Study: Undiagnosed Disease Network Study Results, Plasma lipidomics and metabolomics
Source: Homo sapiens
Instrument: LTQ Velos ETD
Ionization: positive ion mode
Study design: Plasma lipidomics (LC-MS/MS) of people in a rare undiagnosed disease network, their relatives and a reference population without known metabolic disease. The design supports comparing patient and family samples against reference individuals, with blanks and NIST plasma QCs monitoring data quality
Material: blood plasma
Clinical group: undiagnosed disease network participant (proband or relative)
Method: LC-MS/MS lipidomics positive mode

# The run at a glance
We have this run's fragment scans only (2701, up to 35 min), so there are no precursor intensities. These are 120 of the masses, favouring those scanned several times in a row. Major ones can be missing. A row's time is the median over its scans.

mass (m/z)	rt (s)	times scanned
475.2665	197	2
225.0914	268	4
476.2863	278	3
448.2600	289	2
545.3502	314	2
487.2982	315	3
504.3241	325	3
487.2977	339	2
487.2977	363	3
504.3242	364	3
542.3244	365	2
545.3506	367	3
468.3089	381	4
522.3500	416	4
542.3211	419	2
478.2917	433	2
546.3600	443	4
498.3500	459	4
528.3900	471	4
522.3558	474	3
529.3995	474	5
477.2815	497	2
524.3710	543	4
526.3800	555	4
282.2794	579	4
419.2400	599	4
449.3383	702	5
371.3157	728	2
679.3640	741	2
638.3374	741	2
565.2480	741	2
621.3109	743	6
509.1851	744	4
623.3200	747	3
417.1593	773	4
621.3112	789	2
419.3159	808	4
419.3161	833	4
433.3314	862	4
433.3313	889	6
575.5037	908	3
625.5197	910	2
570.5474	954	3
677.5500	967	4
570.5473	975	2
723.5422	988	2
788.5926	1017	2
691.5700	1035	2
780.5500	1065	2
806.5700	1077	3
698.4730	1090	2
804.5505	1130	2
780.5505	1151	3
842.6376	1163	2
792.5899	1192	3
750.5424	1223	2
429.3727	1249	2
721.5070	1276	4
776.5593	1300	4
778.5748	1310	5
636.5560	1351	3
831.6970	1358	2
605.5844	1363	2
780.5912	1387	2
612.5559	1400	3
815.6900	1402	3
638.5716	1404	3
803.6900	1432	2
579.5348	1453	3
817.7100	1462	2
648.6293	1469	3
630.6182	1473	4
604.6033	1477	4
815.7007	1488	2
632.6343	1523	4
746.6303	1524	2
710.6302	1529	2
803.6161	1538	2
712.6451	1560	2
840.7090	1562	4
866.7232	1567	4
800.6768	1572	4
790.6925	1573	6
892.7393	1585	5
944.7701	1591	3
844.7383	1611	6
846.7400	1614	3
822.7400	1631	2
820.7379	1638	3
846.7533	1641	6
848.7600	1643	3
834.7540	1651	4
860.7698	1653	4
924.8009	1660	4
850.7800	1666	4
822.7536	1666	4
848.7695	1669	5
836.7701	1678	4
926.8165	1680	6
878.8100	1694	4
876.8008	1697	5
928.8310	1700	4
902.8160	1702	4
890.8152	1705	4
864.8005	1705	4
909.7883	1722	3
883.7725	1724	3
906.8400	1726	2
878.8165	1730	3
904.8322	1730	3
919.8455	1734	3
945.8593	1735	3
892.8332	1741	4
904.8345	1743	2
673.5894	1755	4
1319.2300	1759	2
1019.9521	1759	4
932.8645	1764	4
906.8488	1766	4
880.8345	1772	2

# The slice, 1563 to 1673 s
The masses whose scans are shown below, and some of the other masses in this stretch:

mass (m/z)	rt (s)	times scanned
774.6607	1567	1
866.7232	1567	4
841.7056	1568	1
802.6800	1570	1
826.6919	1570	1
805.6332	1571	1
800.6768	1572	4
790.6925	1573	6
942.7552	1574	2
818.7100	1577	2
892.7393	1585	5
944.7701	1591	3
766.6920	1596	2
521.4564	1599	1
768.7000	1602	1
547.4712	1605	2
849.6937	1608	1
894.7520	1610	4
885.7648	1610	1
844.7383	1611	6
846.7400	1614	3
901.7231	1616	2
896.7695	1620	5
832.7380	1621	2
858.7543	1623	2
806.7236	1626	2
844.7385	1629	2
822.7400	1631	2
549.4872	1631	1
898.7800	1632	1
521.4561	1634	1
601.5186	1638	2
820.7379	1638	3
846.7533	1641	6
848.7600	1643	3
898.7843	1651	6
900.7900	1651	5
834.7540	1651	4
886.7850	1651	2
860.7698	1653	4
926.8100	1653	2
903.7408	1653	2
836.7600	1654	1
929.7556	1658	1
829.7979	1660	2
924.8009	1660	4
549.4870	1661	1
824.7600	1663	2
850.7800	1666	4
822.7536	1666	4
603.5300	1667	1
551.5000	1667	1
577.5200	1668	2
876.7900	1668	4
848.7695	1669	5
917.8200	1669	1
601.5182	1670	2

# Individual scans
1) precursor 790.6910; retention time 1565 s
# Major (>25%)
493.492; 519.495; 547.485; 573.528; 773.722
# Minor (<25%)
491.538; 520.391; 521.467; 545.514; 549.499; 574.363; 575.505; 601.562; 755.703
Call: Composition C49H92NO6+; not identified further. A better scan would help confirm this.

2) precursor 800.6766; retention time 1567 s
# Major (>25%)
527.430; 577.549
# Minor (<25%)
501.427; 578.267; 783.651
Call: Composition C50H90NO6+; not identified further. A better scan would help confirm this. Some main peaks are unassigned, so the spectrum may be mixed.

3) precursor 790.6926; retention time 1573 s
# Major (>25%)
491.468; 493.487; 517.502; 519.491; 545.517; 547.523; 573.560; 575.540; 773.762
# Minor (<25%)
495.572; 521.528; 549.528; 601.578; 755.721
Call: Best ion formula, uncertain: C49H92NO6+. A better scan would help confirm this. Estimated probability 0.75.
Peak formulas, by exact mass: 521.528 C35H69O2+; 573.560 C39H73O2+; 575.540 C38H71O3+; 601.578 C37H77O5+ (loss of C12H15NO)

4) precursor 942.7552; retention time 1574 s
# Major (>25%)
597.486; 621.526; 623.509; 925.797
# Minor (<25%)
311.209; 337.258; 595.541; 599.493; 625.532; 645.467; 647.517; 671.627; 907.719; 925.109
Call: Best ion formula, uncertain: C61H100NO6+. Estimated probability 0.89. Class: Glycerolipids.
Peak formulas, by exact mass: 337.258 C17H37O6+; 597.486 C39H65O4+; 621.526 C42H69O3+; 623.509 C44H65NO+•; 625.532 C45H69O+; 907.719 C61H95O5+ (loss of H2O + NH3)

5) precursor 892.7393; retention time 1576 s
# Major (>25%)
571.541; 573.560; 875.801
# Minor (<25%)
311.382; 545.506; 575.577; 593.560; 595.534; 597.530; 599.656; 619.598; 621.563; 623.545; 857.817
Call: Composition C57H98NO6+; not identified further.

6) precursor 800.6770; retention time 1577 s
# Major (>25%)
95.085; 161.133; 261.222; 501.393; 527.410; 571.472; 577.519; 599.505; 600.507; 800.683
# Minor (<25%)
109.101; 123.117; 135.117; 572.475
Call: Small ions: 161.133 C12H17+, 135.117 C10H15+, 123.117 C9H15+, 109.101 C8H13+, 95.085 C7H11+. Formula: undetermined. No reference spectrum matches.

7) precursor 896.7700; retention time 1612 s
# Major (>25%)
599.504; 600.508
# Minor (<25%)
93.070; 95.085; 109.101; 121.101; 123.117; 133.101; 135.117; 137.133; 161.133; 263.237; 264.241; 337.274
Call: Level 3: TG 54:6 | C57H98O6 | [M+NH4]+.
Peak formulas, by exact mass: 93.070 C7H9+; 95.085 C7H11+; 109.101 C8H13+; 121.101 C9H13+; 123.117 C9H15+; 133.101 C10H13+; 135.117 C10H15+; 137.133 C10H17+; 161.133 C12H17+; 263.237 C18H31O+; 337.274 C21H37O3+; 599.504 C39H67O4+

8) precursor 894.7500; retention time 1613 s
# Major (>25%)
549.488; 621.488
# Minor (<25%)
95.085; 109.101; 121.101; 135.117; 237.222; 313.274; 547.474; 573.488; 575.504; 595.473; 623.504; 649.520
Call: Lipid: TG 54:7 (C57H96O6, [M+NH4]+).
Peak formulas, by exact mass: 95.085 C7H11+; 109.101 C8H13+; 121.101 C9H13+; 135.117 C10H15+; 237.222 C16H29O+; 313.274 C19H37O3+; 547.474 C35H63O4+; 549.488 C35H65O4+; 573.488 C37H65O4+; 575.504 C37H67O4+; 595.473 C39H63O4+; 621.488 C41H65O4+; 623.504 C41H67O4+; 649.520 C43H69O4+

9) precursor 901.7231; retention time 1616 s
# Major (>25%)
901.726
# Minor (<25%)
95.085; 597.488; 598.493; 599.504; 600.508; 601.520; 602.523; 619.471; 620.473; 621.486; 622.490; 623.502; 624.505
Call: Elutes with scan 7, and the two masses fit one molecule, C57H98O6, as [M+NH4]+ there and [M+Na]+ here. That would make the ion C57H98NaO6+.
Peak formulas, by exact mass: 95.085 C7H11+; 599.504 C39H67O4+; 901.726 C57H98NaO6+ precursor

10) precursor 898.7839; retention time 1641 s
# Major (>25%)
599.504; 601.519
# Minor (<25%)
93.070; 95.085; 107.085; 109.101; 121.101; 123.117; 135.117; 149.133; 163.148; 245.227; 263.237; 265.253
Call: triacylglycerol; TG 54:5; C57H100O6; [M+NH4]+.
Peak formulas, by exact mass: 93.070 C7H9+; 95.085 C7H11+; 107.085 C8H11+; 109.101 C8H13+; 121.101 C9H13+; 123.117 C9H15+; 135.117 C10H15+; 149.133 C11H17+; 163.148 C12H19+; 245.227 C18H29+; 263.237 C18H31O+; 265.253 C18H33O+; 599.504 C39H67O4+; 601.519 C39H69O4+

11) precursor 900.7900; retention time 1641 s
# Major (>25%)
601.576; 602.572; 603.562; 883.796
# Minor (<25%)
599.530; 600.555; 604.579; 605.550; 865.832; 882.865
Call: Best ion formula, uncertain: C57H104NO6+. The selected precursor is its M+2 isotope peak.

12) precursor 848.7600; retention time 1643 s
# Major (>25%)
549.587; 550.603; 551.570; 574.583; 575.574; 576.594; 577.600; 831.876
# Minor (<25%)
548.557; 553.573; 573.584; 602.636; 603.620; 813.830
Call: Best ion formula, uncertain: C53H100NO6+. The selected precursor is its M+2 isotope peak.

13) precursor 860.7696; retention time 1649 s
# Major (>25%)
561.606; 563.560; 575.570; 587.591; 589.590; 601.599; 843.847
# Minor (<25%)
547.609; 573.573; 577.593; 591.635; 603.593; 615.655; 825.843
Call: Best ion formula, uncertain: C54H102NO6+.

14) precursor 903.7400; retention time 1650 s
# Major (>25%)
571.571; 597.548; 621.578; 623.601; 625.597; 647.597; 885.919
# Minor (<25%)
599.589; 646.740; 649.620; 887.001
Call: Elutes with scan 10, and together they fit one molecule, C57H100O6, as [M+NH4]+ there and [M+Na]+ here. That would make the ion C57H100NaO6+.

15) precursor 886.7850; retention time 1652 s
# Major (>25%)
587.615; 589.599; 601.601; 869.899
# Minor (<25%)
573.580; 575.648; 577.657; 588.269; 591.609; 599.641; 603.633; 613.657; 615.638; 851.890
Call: Best ion formula, uncertain: C56H104NO6+.

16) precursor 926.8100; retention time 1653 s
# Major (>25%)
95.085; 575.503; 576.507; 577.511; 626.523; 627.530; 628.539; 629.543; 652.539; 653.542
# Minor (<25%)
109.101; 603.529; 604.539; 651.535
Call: Composition C59H106NO6+; not identified further. The selected precursor is its M+2 isotope peak.

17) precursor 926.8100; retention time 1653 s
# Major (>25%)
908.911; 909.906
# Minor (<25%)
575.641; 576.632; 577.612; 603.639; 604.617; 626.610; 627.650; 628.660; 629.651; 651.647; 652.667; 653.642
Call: Best ion formula, uncertain: C59H106NO6+. The selected precursor is its M+2 isotope peak.

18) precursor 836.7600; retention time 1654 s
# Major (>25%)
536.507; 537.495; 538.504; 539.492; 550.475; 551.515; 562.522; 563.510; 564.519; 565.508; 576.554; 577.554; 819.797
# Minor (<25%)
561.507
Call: Composition C52H100NO6+; not identified further. The selected precursor is its M+2 isotope peak.

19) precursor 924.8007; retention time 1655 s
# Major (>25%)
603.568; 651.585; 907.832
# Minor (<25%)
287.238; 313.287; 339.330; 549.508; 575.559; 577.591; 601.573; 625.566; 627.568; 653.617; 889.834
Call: Composition C59H106NO6+; not identified further. A better scan would help confirm this.

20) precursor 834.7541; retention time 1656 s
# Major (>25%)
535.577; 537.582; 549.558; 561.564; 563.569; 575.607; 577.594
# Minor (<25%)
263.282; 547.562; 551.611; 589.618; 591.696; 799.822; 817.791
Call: Best ion formula, uncertain: C52H100NO6+.

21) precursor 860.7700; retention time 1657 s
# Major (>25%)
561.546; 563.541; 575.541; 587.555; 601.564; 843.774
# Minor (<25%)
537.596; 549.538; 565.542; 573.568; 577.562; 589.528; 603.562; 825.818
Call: Best ion formula, uncertain: C54H102NO6+.

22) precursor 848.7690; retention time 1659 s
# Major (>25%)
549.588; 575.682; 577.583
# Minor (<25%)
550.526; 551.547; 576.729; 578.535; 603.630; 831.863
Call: Best ion formula, uncertain: C53H102NO6+.

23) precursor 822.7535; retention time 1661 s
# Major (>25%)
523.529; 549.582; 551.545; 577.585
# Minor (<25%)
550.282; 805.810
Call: Composition C51H100NO6+; not identified further. A better scan would help confirm this.

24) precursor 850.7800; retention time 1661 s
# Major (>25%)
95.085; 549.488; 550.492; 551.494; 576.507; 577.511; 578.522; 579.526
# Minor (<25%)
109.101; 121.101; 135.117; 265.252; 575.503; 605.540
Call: Best ion formula, uncertain: C53H102NO6+. The selected precursor is its M+2 isotope peak.

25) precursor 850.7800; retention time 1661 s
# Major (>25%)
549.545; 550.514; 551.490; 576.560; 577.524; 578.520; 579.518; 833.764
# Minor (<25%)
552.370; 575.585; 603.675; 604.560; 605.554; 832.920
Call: Best ion formula, uncertain: C53H102NO6+. The selected precursor is its M+2 isotope peak.

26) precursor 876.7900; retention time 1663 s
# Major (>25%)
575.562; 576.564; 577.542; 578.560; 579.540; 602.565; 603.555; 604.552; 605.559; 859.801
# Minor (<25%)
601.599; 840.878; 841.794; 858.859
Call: Composition C55H104NO6+; not identified further. The selected precursor is its M+2 isotope peak.

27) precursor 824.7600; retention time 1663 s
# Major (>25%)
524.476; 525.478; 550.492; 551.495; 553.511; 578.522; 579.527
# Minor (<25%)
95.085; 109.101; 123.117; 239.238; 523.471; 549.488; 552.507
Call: Composition C51H100NO6+; not identified further. The selected precursor is its M+2 isotope peak.

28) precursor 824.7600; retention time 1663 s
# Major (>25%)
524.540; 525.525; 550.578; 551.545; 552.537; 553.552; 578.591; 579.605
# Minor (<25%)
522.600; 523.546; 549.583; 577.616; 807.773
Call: Best ion formula, uncertain: C51H100NO6+. The selected precursor is its M+2 isotope peak.

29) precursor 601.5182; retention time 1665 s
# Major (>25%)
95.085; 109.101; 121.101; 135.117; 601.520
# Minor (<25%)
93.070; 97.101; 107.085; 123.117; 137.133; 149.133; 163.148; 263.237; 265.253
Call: Best ion formula, uncertain: C39H69O4+. Estimated probability 0.85.
Peak formulas, by exact mass: 93.070 C7H9+; 95.085 C7H11+; 97.101 C7H13+; 107.085 C8H11+; 109.101 C8H13+; 121.101 C9H13+; 123.117 C9H15+; 135.117 C10H15+; 137.133 C10H17+; 149.133 C11H17+; 163.148 C12H19+; 263.237 C18H31O+; 265.253 C18H33O+; 601.520 C39H69O4+ precursor

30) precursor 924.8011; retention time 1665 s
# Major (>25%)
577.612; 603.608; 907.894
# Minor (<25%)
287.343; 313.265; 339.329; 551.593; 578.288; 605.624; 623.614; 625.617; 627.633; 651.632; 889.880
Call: Composition C59H106NO6+; not identified further. A better scan would help confirm this.

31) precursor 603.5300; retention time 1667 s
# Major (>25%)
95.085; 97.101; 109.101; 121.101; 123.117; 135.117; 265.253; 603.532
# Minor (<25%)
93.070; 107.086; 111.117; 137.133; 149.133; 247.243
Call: Ranked ion formulas (unconfirmed): C34H71N2O6+ 0.69. Under C34H71N2O6+: fragment formulas: 265.253 C18H33O+, 247.243 C18H31+, 149.133 C11H17+, 137.133 C10H17+, 135.117 C10H15+, 123.117 C9H15+, 121.101 C9H13+, 111.117 C8H15+, 109.101 C8H13+, 107.086 C8H11+, 97.101 C7H13+, 95.085 C7H11+, 93.070 C7H9+. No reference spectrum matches.

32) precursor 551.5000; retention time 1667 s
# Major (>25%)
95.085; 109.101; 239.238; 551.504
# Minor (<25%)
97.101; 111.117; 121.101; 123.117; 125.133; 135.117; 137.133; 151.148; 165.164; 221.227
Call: Small ions: 165.164 C12H21+, 151.148 C11H19+, 137.133 C10H17+, 135.117 C10H15+, 125.133 C9H17+, 123.117 C9H15+, 121.101 C9H13+, 111.117 C8H15+, 109.101 C8H13+, 97.101 C7H13+, 95.085 C7H11+. Formula: undetermined. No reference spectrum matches. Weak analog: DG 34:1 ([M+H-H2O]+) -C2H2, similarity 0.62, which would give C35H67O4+.

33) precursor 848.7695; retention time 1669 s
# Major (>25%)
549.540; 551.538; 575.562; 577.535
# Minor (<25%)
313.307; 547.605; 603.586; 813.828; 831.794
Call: Composition C53H102NO6+; not identified further. Estimated probability 0.97. Class: Glycerolipids. A better scan would help confirm this.
Peak formulas, by exact mass: 551.538 C36H71O3+

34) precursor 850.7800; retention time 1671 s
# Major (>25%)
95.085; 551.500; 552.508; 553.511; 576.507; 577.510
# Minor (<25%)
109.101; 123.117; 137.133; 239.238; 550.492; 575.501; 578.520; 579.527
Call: Composition C53H102NO6+; not identified further. The selected precursor is its M+2 isotope peak.

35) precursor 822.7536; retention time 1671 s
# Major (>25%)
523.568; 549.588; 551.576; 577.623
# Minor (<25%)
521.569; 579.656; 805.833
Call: Composition C51H100NO6+; not identified further. A better scan would help confirm this.

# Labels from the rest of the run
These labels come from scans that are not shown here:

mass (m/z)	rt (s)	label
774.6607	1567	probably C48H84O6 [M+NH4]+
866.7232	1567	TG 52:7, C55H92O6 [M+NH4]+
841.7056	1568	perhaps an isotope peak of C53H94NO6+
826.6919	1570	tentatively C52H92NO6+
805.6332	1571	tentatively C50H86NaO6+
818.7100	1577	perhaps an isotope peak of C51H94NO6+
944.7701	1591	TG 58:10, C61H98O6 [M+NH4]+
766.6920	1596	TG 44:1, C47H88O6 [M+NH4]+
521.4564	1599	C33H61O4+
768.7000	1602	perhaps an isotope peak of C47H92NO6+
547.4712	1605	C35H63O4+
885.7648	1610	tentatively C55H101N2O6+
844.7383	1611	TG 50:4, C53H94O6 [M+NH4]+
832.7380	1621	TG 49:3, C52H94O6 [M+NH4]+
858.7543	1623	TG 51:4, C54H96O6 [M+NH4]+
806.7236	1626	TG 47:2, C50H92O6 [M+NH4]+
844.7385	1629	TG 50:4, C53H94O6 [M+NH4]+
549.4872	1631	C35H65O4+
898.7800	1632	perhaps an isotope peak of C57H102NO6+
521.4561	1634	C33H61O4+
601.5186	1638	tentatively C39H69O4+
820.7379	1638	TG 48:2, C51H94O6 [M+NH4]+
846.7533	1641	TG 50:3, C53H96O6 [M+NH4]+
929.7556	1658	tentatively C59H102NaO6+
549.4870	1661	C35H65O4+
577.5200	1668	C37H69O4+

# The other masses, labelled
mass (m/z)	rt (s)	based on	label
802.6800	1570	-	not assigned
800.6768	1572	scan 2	probably C50H90NO6+ (the spectrum may be mixed)
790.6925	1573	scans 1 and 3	probably C49H92NO6+
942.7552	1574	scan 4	tentatively C61H100NO6+
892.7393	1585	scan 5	probably C57H98NO6+
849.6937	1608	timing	probably [M+Na]+ of the molecule that gives 844.7383 (TG 50:4)
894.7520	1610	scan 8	TG 54:7, C57H96O6 [M+NH4]+
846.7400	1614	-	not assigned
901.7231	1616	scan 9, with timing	probably [M+Na]+ of the molecule that gives 896.7695 (TG 54:6)
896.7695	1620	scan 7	TG 54:6, C57H98O6 [M+NH4]+
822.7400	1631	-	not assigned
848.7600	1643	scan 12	perhaps an isotope peak of C53H100NO6+
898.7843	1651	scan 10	TG 54:5, C57H100O6 [M+NH4]+
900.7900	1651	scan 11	perhaps an isotope peak of C57H104NO6+
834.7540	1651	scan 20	tentatively C52H100NO6+
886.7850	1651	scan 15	tentatively C56H104NO6+
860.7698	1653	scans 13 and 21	tentatively C54H102NO6+
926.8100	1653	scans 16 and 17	perhaps an isotope peak of C59H106NO6+
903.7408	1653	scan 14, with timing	probably [M+Na]+ of the molecule that gives 898.7843 (TG 54:5)
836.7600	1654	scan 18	perhaps an isotope peak of C52H100NO6+
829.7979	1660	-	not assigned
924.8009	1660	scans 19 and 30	probably C59H106NO6+
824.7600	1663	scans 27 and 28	perhaps an isotope peak of C51H100NO6+
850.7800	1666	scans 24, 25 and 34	perhaps an isotope peak of C53H102NO6+
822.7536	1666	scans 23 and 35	probably C51H100NO6+
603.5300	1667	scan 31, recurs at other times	not assigned (perhaps background, or a peak's tail)
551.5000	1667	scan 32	not assigned
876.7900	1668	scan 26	perhaps an isotope peak of C55H104NO6+
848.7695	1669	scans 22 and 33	tentatively C53H102NO6+
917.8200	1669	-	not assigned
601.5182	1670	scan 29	tentatively C39H69O4+

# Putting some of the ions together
- At 1611 s, 2 masses probably come from one molecule, TG 50:4 (C53H94O6): 844.7383 [M+NH4]+ and 849.6937 [M+Na]+.
- At 1620 s, 2 masses probably come from one molecule, TG 54:6 (C57H98O6): 896.7695 [M+NH4]+ and 901.7231 [M+Na]+.
- At 1651 s, 2 masses probably come from one molecule, TG 54:5 (C57H100O6): 898.7843 [M+NH4]+ and 903.7408 [M+Na]+.